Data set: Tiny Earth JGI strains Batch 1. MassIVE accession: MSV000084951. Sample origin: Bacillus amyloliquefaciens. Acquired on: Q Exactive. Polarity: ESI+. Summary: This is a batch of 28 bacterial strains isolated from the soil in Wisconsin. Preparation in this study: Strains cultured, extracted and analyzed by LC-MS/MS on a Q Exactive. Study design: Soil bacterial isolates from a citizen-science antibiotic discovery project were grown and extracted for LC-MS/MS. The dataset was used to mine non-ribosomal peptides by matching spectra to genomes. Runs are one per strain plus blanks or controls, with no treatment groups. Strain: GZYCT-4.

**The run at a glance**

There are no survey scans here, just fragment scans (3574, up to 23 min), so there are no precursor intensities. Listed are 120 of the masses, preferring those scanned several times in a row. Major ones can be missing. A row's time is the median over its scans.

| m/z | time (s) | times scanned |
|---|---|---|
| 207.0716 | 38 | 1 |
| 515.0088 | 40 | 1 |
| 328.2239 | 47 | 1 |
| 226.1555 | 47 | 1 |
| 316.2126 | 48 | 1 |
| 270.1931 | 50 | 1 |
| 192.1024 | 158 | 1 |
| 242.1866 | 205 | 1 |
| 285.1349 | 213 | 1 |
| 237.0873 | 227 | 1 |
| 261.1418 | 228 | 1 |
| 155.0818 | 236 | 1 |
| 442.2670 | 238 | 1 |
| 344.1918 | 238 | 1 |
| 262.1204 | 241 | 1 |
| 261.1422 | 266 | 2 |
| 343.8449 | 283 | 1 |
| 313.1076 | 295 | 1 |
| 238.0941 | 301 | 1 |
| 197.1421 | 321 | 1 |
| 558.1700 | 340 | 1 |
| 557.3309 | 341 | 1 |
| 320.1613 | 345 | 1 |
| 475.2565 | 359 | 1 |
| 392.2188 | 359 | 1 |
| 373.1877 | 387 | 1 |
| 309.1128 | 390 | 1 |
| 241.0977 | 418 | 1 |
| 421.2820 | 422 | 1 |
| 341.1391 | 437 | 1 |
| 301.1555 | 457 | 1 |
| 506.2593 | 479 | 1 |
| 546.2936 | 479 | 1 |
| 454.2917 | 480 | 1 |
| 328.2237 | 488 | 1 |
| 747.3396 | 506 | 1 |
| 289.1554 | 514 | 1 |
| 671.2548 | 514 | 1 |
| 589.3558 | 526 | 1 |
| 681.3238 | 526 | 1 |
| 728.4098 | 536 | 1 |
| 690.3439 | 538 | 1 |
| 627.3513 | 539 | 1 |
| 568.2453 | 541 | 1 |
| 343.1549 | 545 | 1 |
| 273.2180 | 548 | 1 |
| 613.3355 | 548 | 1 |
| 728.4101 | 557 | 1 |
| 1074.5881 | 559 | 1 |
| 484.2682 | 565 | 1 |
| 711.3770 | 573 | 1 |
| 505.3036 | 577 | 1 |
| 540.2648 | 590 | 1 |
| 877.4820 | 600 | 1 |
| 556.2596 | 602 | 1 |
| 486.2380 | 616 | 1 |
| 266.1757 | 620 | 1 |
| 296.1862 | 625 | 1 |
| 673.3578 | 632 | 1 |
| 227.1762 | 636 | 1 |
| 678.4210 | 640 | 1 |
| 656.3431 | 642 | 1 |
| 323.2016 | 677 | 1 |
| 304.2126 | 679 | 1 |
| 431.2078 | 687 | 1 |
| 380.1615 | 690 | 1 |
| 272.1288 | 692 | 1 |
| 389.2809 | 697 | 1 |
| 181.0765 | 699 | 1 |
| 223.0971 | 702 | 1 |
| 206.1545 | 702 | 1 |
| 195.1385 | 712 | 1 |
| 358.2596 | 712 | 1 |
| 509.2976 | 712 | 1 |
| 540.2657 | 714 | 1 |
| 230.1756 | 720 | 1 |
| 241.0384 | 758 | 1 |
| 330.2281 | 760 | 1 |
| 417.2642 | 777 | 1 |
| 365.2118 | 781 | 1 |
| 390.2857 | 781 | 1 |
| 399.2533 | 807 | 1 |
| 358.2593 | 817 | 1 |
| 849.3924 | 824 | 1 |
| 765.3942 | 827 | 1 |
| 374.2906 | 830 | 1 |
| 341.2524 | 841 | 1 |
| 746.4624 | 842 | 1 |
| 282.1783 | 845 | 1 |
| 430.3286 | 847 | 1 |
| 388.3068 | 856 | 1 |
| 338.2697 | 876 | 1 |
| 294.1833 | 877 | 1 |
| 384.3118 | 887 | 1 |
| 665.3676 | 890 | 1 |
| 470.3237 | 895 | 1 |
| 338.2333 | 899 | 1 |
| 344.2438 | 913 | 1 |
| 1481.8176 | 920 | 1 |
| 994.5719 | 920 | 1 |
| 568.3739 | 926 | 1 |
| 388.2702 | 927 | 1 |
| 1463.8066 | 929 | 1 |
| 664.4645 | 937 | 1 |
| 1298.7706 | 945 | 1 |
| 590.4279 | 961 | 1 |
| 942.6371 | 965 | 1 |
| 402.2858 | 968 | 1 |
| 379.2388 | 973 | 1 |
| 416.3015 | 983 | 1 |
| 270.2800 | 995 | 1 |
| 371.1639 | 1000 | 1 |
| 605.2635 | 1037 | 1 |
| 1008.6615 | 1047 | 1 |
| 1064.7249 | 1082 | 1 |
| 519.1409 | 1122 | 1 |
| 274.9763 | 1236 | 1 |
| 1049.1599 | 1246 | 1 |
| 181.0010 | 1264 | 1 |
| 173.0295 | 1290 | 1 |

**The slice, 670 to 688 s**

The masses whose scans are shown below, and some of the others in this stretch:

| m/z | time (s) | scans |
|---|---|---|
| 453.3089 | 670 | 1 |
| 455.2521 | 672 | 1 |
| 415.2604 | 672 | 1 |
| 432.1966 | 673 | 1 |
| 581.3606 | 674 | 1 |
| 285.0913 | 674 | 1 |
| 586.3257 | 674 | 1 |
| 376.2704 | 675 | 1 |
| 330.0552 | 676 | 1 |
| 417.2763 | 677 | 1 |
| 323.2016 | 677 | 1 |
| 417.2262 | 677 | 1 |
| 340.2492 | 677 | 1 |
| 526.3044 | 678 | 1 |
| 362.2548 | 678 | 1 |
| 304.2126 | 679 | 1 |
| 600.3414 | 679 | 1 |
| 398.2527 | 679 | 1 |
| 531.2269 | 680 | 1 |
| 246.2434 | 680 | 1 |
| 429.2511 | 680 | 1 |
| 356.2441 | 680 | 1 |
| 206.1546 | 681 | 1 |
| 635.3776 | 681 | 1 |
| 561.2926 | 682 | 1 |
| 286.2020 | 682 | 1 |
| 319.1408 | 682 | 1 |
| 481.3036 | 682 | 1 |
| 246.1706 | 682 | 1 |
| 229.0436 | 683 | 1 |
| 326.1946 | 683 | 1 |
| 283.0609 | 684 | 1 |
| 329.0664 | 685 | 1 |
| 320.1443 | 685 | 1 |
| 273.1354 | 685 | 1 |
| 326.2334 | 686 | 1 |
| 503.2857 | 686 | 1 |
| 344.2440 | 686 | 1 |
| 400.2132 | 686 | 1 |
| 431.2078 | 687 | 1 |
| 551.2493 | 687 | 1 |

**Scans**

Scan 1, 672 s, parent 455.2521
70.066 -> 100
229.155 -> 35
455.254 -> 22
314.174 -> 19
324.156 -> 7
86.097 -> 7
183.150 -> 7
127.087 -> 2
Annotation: Likely formula C21H34N4O7 ([M+H]+, ion C21H35N4O7+).
Annotated peaks:
70.066: C4H8N+
86.097: C5H12N+
183.150: C10H19N2O+
229.155: C11H21N2O3+
314.174: C16H26O6+•
324.156: C15H22N3O5+ loss of C6H13NO2
455.254: C21H35N4O7+ (precursor)

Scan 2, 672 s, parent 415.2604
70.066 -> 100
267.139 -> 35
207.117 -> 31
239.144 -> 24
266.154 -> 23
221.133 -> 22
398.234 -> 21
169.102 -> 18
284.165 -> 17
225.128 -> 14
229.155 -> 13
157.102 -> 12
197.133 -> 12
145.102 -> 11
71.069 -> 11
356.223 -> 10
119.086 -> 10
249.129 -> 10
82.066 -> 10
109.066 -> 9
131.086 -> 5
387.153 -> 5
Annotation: Mass differences fit NH3 to 398.234. Low-mass fragments fit 169.102 C13H13+, 157.102 C12H13+, 145.102 C11H13+, 131.086 C10H11+, 119.086 C9H11+, 109.066 C7H9O+, 82.066 C5H8N+.

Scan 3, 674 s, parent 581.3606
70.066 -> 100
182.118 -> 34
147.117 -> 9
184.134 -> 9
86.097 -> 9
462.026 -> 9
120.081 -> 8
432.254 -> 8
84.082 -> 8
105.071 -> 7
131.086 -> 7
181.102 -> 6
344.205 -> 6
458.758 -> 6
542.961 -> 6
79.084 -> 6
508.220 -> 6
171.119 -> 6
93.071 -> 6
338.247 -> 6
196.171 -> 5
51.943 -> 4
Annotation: Low-mass fragments fit 131.086 C10H11+, 120.081 C8H10N+, 86.097 C5H12N+, 84.082 C5H10N+.

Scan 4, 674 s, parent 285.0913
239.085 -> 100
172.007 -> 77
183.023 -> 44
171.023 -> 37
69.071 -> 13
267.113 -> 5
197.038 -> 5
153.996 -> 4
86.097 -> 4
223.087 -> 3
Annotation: Likely formula C12H16N2O4S ([M+H]+, ion C12H17N2O4S+).
Annotated peaks:
69.071: C5H9+
153.996: C6H4NO2S+ loss of C6H13NO2
171.023: C6H7N2O2S+ loss of C6H10O2
172.007: C6H6NO3S+ loss of C6H11NO
183.023: C7H7N2O2S+ loss of C5H10O2
197.038: C8H9N2O2S+ loss of C4H8O2
239.085: C11H15N2O2S+ loss of CH2O2

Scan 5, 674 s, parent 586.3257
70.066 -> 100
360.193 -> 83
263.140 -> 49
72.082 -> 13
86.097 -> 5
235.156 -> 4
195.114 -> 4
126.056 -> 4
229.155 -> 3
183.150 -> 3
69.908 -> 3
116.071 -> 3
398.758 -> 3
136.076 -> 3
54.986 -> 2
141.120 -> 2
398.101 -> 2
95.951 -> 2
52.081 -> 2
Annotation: Likely formula C30H43N5O7 ([M+H]+, ion C30H44N5O7+).
Annotated peaks:
70.066: C4H8N+
72.082: C4H10N+
86.097: C5H12N+
195.114: C10H15N2O2+
263.140: C14H19N2O3+
360.193: C19H26N3O4+

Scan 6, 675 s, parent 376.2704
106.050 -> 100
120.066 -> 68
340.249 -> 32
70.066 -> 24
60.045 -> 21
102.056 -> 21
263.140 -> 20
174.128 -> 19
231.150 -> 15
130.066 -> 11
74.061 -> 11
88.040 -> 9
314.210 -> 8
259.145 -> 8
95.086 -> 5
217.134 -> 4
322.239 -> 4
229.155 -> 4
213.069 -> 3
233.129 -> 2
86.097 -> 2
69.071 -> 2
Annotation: Mass differences fit 2 H2O to 340.249. Tentative formulas, best first: C19H38NO6+ 0.59. Assuming C19H38NO6+: peaks explained: 340.249 C19H34NO4+, 174.128 C12H16N+, 95.086 C7H11+. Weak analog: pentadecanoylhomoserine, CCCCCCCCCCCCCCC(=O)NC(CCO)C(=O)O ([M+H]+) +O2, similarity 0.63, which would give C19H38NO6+.

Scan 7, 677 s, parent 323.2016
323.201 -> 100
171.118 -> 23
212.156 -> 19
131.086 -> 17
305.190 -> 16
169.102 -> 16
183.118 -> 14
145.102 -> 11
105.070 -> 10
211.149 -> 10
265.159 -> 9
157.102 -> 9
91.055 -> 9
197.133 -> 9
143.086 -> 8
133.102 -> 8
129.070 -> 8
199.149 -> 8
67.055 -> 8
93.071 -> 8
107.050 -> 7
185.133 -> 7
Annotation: Level 4: C22H26O2 | [M+H]+.
Annotated peaks:
67.055: C5H7+
91.055: C7H7+
93.071: C7H9+
105.070: C8H9+
107.050: C7H7O+
129.070: C10H9+ loss of C12H18O2
131.086: C10H11+ loss of C12H16O2
133.102: C10H13+ loss of C12H14O2
143.086: C11H11+ loss of C11H16O2
145.102: C11H13+ loss of C11H14O2
157.102: C12H13+ loss of C10H14O2
169.102: C13H13+ loss of C9H14O2
171.118: C13H15+ loss of C9H12O2
183.118: C14H15+ loss of C8H12O2
185.133: C14H17+ loss of C8H10O2
197.133: C15H17+ loss of C7H10O2
199.149: C15H19+ loss of C7H8O2
211.149: C16H19+ loss of C6H8O2
212.156: C16H20+•
265.159: C19H21O+ loss of C3H6O
305.190: C22H25O+ loss of H2O
323.201: C22H27O2+ (precursor)

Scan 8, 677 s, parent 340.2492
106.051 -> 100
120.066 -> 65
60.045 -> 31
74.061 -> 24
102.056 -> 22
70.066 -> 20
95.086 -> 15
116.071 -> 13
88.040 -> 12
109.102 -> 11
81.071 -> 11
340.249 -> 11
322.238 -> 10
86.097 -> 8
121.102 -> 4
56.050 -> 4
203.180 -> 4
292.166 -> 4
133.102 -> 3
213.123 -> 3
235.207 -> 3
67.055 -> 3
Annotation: Ion formula C19H34NO4+; adduct and structure open.
Annotated peaks:
56.050: C3H6N+
60.045: C2H6NO+
70.066: C4H8N+
74.061: C3H8NO+
81.071: C6H9+
86.097: C5H12N+
88.040: C3H6NO2+
95.086: C7H11+
102.056: C4H8NO2+
106.051: C3H8NO3+
109.102: C8H13+
116.071: C5H10NO2+
120.066: C4H10NO3+
121.102: C9H13+
203.180: C15H23+ loss of C4H11NO4
322.238: C19H32NO3+ loss of H2O
340.249: C19H34NO4+ (precursor)

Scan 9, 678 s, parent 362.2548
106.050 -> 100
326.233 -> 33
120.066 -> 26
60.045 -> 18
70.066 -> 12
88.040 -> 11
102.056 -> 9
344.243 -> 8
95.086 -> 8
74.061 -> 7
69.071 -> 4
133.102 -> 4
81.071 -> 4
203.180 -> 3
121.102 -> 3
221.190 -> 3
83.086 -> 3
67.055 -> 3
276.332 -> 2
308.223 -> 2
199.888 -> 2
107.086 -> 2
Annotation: Level 3: related to the [M+H]+ ion of 3-hydroxyhexadecanoyl serine, CCCCCCCCCCCCCC(O)CC(=O)NC(CO)C(=O)O, with +O -CH2 (+1.9793 Da). (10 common, 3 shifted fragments) That gives C18H35NO6 ([M+H]+). The link is tentative.
Annotated peaks:
60.045: C2H6NO+
67.055: C5H7+
69.071: C5H9+
81.071: C6H9+
83.086: C6H11+
88.040: C3H6NO2+
95.086: C7H11+
106.050: C3H8NO3+
107.086: C8H11+
121.102: C9H13+
221.190: C15H25O+
326.233: C18H32NO4+ loss of 2 H2O

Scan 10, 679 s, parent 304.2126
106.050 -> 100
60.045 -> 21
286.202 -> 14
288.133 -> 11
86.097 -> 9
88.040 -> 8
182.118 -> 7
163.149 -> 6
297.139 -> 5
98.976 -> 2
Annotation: Likely formula C15H29NO5 ([M+H]+, ion C15H30NO5+).
Annotated peaks:
60.045: C2H6NO+
86.097: C5H12N+
88.040: C3H6NO2+
106.050: C3H8NO3+ loss of C12H22O2
163.149: C12H19+
286.202: C15H28NO4+ loss of H2O

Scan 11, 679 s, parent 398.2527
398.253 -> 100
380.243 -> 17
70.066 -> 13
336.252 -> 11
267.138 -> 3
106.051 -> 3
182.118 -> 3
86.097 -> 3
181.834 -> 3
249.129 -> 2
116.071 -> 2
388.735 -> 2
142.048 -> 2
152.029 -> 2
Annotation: Mass differences fit H2O to 380.243. Low-mass fragments fit 116.071 C5H10NO2+, 106.051 C3H8NO3+, 86.097 C5H12N+.

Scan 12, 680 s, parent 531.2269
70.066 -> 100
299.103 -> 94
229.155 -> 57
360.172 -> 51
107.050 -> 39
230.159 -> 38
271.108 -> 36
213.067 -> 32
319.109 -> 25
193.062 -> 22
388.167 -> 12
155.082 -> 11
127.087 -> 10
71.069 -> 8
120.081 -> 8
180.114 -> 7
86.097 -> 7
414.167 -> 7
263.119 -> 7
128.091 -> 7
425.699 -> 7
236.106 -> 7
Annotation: Low-mass fragments fit 155.082 C7H11N2O2+, 127.087 C6H11N2O+, 120.081 C8H10N+, 107.050 C7H7O+, 86.097 C5H12N+.

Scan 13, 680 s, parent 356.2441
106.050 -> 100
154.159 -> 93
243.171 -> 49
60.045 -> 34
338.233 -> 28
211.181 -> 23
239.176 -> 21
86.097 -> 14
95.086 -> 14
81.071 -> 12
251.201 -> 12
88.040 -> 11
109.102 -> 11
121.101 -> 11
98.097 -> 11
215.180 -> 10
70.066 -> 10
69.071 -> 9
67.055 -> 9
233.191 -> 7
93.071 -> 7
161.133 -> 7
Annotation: Likely formula C19H33NO5 ([M+H]+, ion C19H34NO5+).
Annotated peaks:
60.045: C2H6NO+
67.055: C5H7+
69.071: C5H9+
70.066: C4H8N+
81.071: C6H9+
86.097: C5H12N+
88.040: C3H6NO2+
93.071: C7H9+
95.086: C7H11+
98.097: C6H12N+
106.050: C3H8NO3+
109.102: C8H13+
121.101: C9H13+
154.159: C10H20N+
161.133: C12H17+ loss of C7H17NO5
215.180: C16H23+
233.191: C16H25O+ loss of C3H9NO4
251.201: C16H27O2+ loss of C3H7NO3
338.233: C19H32NO4+ loss of H2O

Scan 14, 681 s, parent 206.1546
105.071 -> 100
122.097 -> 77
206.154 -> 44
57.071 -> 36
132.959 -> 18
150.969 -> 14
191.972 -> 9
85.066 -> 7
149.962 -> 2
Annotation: Likely formula C13H19NO ([M+H]+, ion C13H20NO+).
Annotated peaks:
57.071: C4H9+ loss of C9H11NO
85.066: C5H9O+ loss of C8H11N
105.071: C8H9+ loss of C5H11NO
122.097: C8H12N+ loss of C5H8O
206.154: C13H20NO+ (precursor)
Structure candidates for C13H19NO [M+H]+, most likely first:
19% N-(2-phenylethyl)pentanamide, CCCCC(=O)NCCc1ccccc1
19% 3-methyl-n-(2-phenylethyl)butanamide, CC(C)CC(=O)NCCc1ccccc1
3% 2-Methylbutyric acid 2-phenylethylamide, CCC(C)C(=O)NCCc1ccccc1
59% none of these

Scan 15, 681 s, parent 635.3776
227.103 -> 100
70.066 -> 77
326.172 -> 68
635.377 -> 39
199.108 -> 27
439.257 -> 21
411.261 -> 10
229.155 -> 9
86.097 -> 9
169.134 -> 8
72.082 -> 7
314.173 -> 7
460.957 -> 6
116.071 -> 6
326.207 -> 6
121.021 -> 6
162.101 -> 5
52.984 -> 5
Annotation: Low-mass fragments fit 169.134 C9H17N2O+, 116.071 C5H10NO2+, 86.097 C5H12N+, 72.082 C4H10N+.

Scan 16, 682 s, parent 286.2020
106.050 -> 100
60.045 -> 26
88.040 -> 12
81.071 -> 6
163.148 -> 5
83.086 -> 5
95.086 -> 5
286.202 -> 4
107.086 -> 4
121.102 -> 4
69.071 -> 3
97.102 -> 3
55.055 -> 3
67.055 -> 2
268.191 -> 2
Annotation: Comes out with scan 10, and together they fit one molecule, C15H29NO5, as [M+H]+ there and [M+H-H2O]+ here. So this ion is probably C15H28NO4+.
Annotated peaks:
60.045: C2H6NO+
81.071: C6H9+
83.086: C6H11+
88.040: C3H6NO2+ loss of C12H22O2
95.086: C7H11+ loss of C8H17NO4
106.050: C3H8NO3+ loss of C12H20O
163.148: C12H19+ loss of C3H9NO4
286.202: C15H28NO4+ (precursor)

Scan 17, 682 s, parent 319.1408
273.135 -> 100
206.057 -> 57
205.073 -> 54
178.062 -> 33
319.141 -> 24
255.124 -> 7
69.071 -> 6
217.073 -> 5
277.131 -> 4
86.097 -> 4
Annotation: Likely formula C15H18N4O4 ([M+H]+, ion C15H19N4O4+).
Annotated peaks:
69.071: C5H9+
178.062: C8H8N3O2+ loss of C7H11NO2
205.073: C9H9N4O2+ loss of C6H10O2
206.057: C9H8N3O3+ loss of C6H11NO
217.073: C10H9N4O2+ loss of C5H10O2
255.124: C14H15N4O+ loss of CH2O2 + H2O
273.135: C14H17N4O2+ loss of CH2O2
277.131: C13H17N4O3+ loss of C2H2O
319.141: C15H19N4O4+ (precursor)
Structure candidates for C15H18N4O4 [M+H]+, most likely first:
15% CCC(C)C(NC(=O)c1ccc2nc(C)[nH]c(=O)c2n1)C(=O)O (in silico)
85% none of these

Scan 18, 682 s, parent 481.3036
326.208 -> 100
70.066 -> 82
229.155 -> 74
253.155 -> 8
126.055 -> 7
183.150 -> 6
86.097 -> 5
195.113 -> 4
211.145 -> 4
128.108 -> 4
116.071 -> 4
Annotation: Likely formula C24H40N4O6 ([M+H]+, ion C24H41N4O6+).
Annotated peaks:
70.066: C4H8N+
86.097: C5H12N+
126.055: C6H8NO2+
128.108: C7H14NO+
183.150: C10H19N2O+
195.113: C10H15N2O2+
211.145: C11H19N2O2+
229.155: C11H21N2O3+
253.155: C13H21N2O3+
326.208: C16H28N3O4+ loss of C8H13NO2

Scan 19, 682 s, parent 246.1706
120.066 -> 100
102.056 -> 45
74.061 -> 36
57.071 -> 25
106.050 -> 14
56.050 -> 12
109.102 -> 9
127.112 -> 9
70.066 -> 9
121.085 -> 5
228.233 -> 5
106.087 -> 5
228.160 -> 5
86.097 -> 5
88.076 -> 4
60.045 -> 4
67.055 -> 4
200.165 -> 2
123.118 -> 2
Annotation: Ion formula C12H24NO4+; adduct and structure open.
Annotated peaks:
56.050: C3H6N+ loss of C9H18O4
57.071: C4H9+ loss of C8H15NO4
60.045: C2H6NO+ loss of C10H18O3
70.066: C4H8N+ loss of C8H16O4
74.061: C3H8NO+ loss of C9H16O3
86.097: C5H12N+ loss of C7H12O4
88.076: C4H10NO+ loss of C8H14O3
102.056: C4H8NO2+ loss of C8H16O2
106.050: C3H8NO3+ loss of C9H16O
106.087: C4H12NO2+ loss of C8H12O2
109.102: C8H13+ loss of C4H11NO4
120.066: C4H10NO3+ loss of C8H14O
127.112: C8H15O+ loss of C4H9NO3
228.160: C12H22NO3+ loss of H2O

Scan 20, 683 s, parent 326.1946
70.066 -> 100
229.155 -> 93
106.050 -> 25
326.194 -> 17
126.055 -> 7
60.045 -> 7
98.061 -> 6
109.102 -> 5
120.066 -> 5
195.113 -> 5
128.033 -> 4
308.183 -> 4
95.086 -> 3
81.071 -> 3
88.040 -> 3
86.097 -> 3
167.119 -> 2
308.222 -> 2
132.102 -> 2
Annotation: Elutes with scan 10, and together they fit one molecule, C15H29NO5, as [M+H]+ there and [M+Na]+ here. So this ion is probably C15H29NNaO5+.
Annotated peaks:
60.045: C2H6NO+
70.066: C4H8N+
98.061: C5H8NO+
106.050: C3H8NO3+
109.102: C8H13+
120.066: C4H10NO3+
126.055: C6H8NO2+
128.033: C3H7NNaO3+ loss of C12H22O2
326.194: C15H29NNaO5+ (precursor)

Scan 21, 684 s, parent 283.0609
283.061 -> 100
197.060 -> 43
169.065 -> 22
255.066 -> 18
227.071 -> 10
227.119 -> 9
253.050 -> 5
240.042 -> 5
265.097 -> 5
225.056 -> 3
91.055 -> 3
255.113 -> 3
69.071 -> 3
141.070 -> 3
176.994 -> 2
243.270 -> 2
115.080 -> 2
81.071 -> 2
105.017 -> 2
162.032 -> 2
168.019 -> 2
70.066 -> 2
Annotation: Ion formula C16H11O5+; adduct and structure open.
Annotated peaks:
169.065: C12H9O+ loss of C4H2O4
197.060: C13H9O2+ loss of C3H2O3
225.056: C14H9O3+ loss of C2H2O2
227.071: C14H11O3+ loss of C2O2
240.042: C14H8O4+•
253.050: C15H9O4+ loss of CH2O
255.066: C15H11O4+ loss of CO
283.061: C16H11O5+ (precursor)

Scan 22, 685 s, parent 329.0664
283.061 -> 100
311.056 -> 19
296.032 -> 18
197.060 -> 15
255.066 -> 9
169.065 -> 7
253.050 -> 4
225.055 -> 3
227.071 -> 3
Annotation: Likely formula C17H12O7 ([M+H]+, ion C17H13O7+).
Annotated peaks:
169.065: C12H9O+ loss of C5H4O6
197.060: C13H9O2+ loss of C4H4O5
253.050: C15H9O4+ loss of C2H4O3
255.066: C15H11O4+ loss of C2H2O3
283.061: C16H11O5+ loss of CH2O2
311.056: C17H11O6+ loss of H2O

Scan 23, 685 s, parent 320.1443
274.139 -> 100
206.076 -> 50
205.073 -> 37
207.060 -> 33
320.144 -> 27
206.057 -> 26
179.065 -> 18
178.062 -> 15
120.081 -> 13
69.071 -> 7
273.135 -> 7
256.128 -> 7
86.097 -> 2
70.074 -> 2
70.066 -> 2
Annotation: Ion formula C15H19N4O4+; adduct and structure open. The selected precursor is its M+1 isotope peak.

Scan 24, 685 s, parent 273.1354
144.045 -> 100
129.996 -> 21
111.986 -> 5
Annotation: Tentative formulas, best first: C14H17N4O2+ 0.13.

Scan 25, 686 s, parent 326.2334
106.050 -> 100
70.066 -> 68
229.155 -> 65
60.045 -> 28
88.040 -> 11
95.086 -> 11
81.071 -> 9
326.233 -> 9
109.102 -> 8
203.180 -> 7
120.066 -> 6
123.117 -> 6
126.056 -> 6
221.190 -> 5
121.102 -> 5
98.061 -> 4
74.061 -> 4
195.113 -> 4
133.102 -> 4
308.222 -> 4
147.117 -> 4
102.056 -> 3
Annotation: Ion formula C18H32NO4+; adduct and structure open.
Annotated peaks:
60.045: C2H6NO+
70.066: C4H8N+
74.061: C3H8NO+
81.071: C6H9+
88.040: C3H6NO2+
95.086: C7H11+
98.061: C5H8NO+
106.050: C3H8NO3+
109.102: C8H13+
120.066: C4H10NO3+
121.102: C9H13+
123.117: C9H15+
126.056: C6H8NO2+
203.180: C15H23+ loss of C3H9NO4
221.190: C15H25O+ loss of C3H7NO3
326.233: C18H32NO4+ (precursor)

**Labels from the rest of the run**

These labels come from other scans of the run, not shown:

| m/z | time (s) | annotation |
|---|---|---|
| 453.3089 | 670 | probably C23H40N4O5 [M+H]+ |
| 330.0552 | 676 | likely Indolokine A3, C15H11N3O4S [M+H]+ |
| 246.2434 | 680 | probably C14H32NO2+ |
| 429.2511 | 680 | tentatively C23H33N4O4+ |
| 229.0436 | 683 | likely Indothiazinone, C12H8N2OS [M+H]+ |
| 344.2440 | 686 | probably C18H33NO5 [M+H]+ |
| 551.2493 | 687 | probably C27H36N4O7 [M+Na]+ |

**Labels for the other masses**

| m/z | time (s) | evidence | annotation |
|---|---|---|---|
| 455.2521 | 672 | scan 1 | probably C21H34N4O7 [M+H]+ |
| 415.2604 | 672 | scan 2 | not assigned |
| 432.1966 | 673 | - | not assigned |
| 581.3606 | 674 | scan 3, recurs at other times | not assigned (perhaps background, or a peak's tail) |
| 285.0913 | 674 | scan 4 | probably C12H16N2O4S [M+H]+ |
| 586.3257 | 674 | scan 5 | probably C30H43N5O7 [M+H]+ |
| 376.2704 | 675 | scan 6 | not assigned |
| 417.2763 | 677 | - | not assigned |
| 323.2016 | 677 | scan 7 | probably C22H26O2 [M+H]+ |
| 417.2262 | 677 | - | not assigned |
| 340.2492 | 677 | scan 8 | C19H34NO4+ |
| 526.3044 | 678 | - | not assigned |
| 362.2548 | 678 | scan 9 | probably C18H35NO6 [M+H]+ |
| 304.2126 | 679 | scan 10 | probably C15H29NO5 [M+H]+ |
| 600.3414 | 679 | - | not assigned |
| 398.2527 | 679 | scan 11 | not assigned |
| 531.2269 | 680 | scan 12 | not assigned |
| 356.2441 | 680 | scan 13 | probably C19H33NO5 [M+H]+ |
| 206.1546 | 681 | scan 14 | probably C13H19NO [M+H]+ |
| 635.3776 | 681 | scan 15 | not assigned |
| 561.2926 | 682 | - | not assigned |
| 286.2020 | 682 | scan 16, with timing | probably [M+H-H2O]+ of the molecule that gives 304.2126 (C15H29NO5) |
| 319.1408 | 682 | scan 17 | probably C15H18N4O4 [M+H]+ |
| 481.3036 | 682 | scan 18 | probably C24H40N4O6 [M+H]+ |
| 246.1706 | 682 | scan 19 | C12H24NO4+ |
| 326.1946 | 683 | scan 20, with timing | probably [M+Na]+ of the molecule that gives 304.2126 (C15H29NO5) |
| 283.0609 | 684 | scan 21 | C16H11O5+ |
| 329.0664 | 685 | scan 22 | probably C17H12O7 [M+H]+ |
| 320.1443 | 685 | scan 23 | perhaps an isotope peak of C15H19N4O4+ |
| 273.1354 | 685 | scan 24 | not assigned |
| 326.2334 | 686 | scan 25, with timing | probably [M+H-H2O]+ of the molecule that gives 344.2440 (C18H33NO5) |
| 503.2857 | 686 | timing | probably [M+Na]+ of the molecule that gives 481.3036 (C24H40N4O6) |
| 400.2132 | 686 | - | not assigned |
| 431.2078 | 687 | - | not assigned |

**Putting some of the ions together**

- At 679 s, 3 masses probably come from one molecule, C15H29NO5: 304.2126 [M+H]+, 326.1946 [M+Na]+ and 286.2020 [M+H-H2O]+.
- At 682 s, 2 masses probably come from one molecule, C24H40N4O6: 481.3036 [M+H]+ and 503.2857 [M+Na]+.
- At 686 s, 2 masses probably come from one molecule, C18H33NO5: 344.2440 [M+H]+ and 326.2334 [M+H-H2O]+.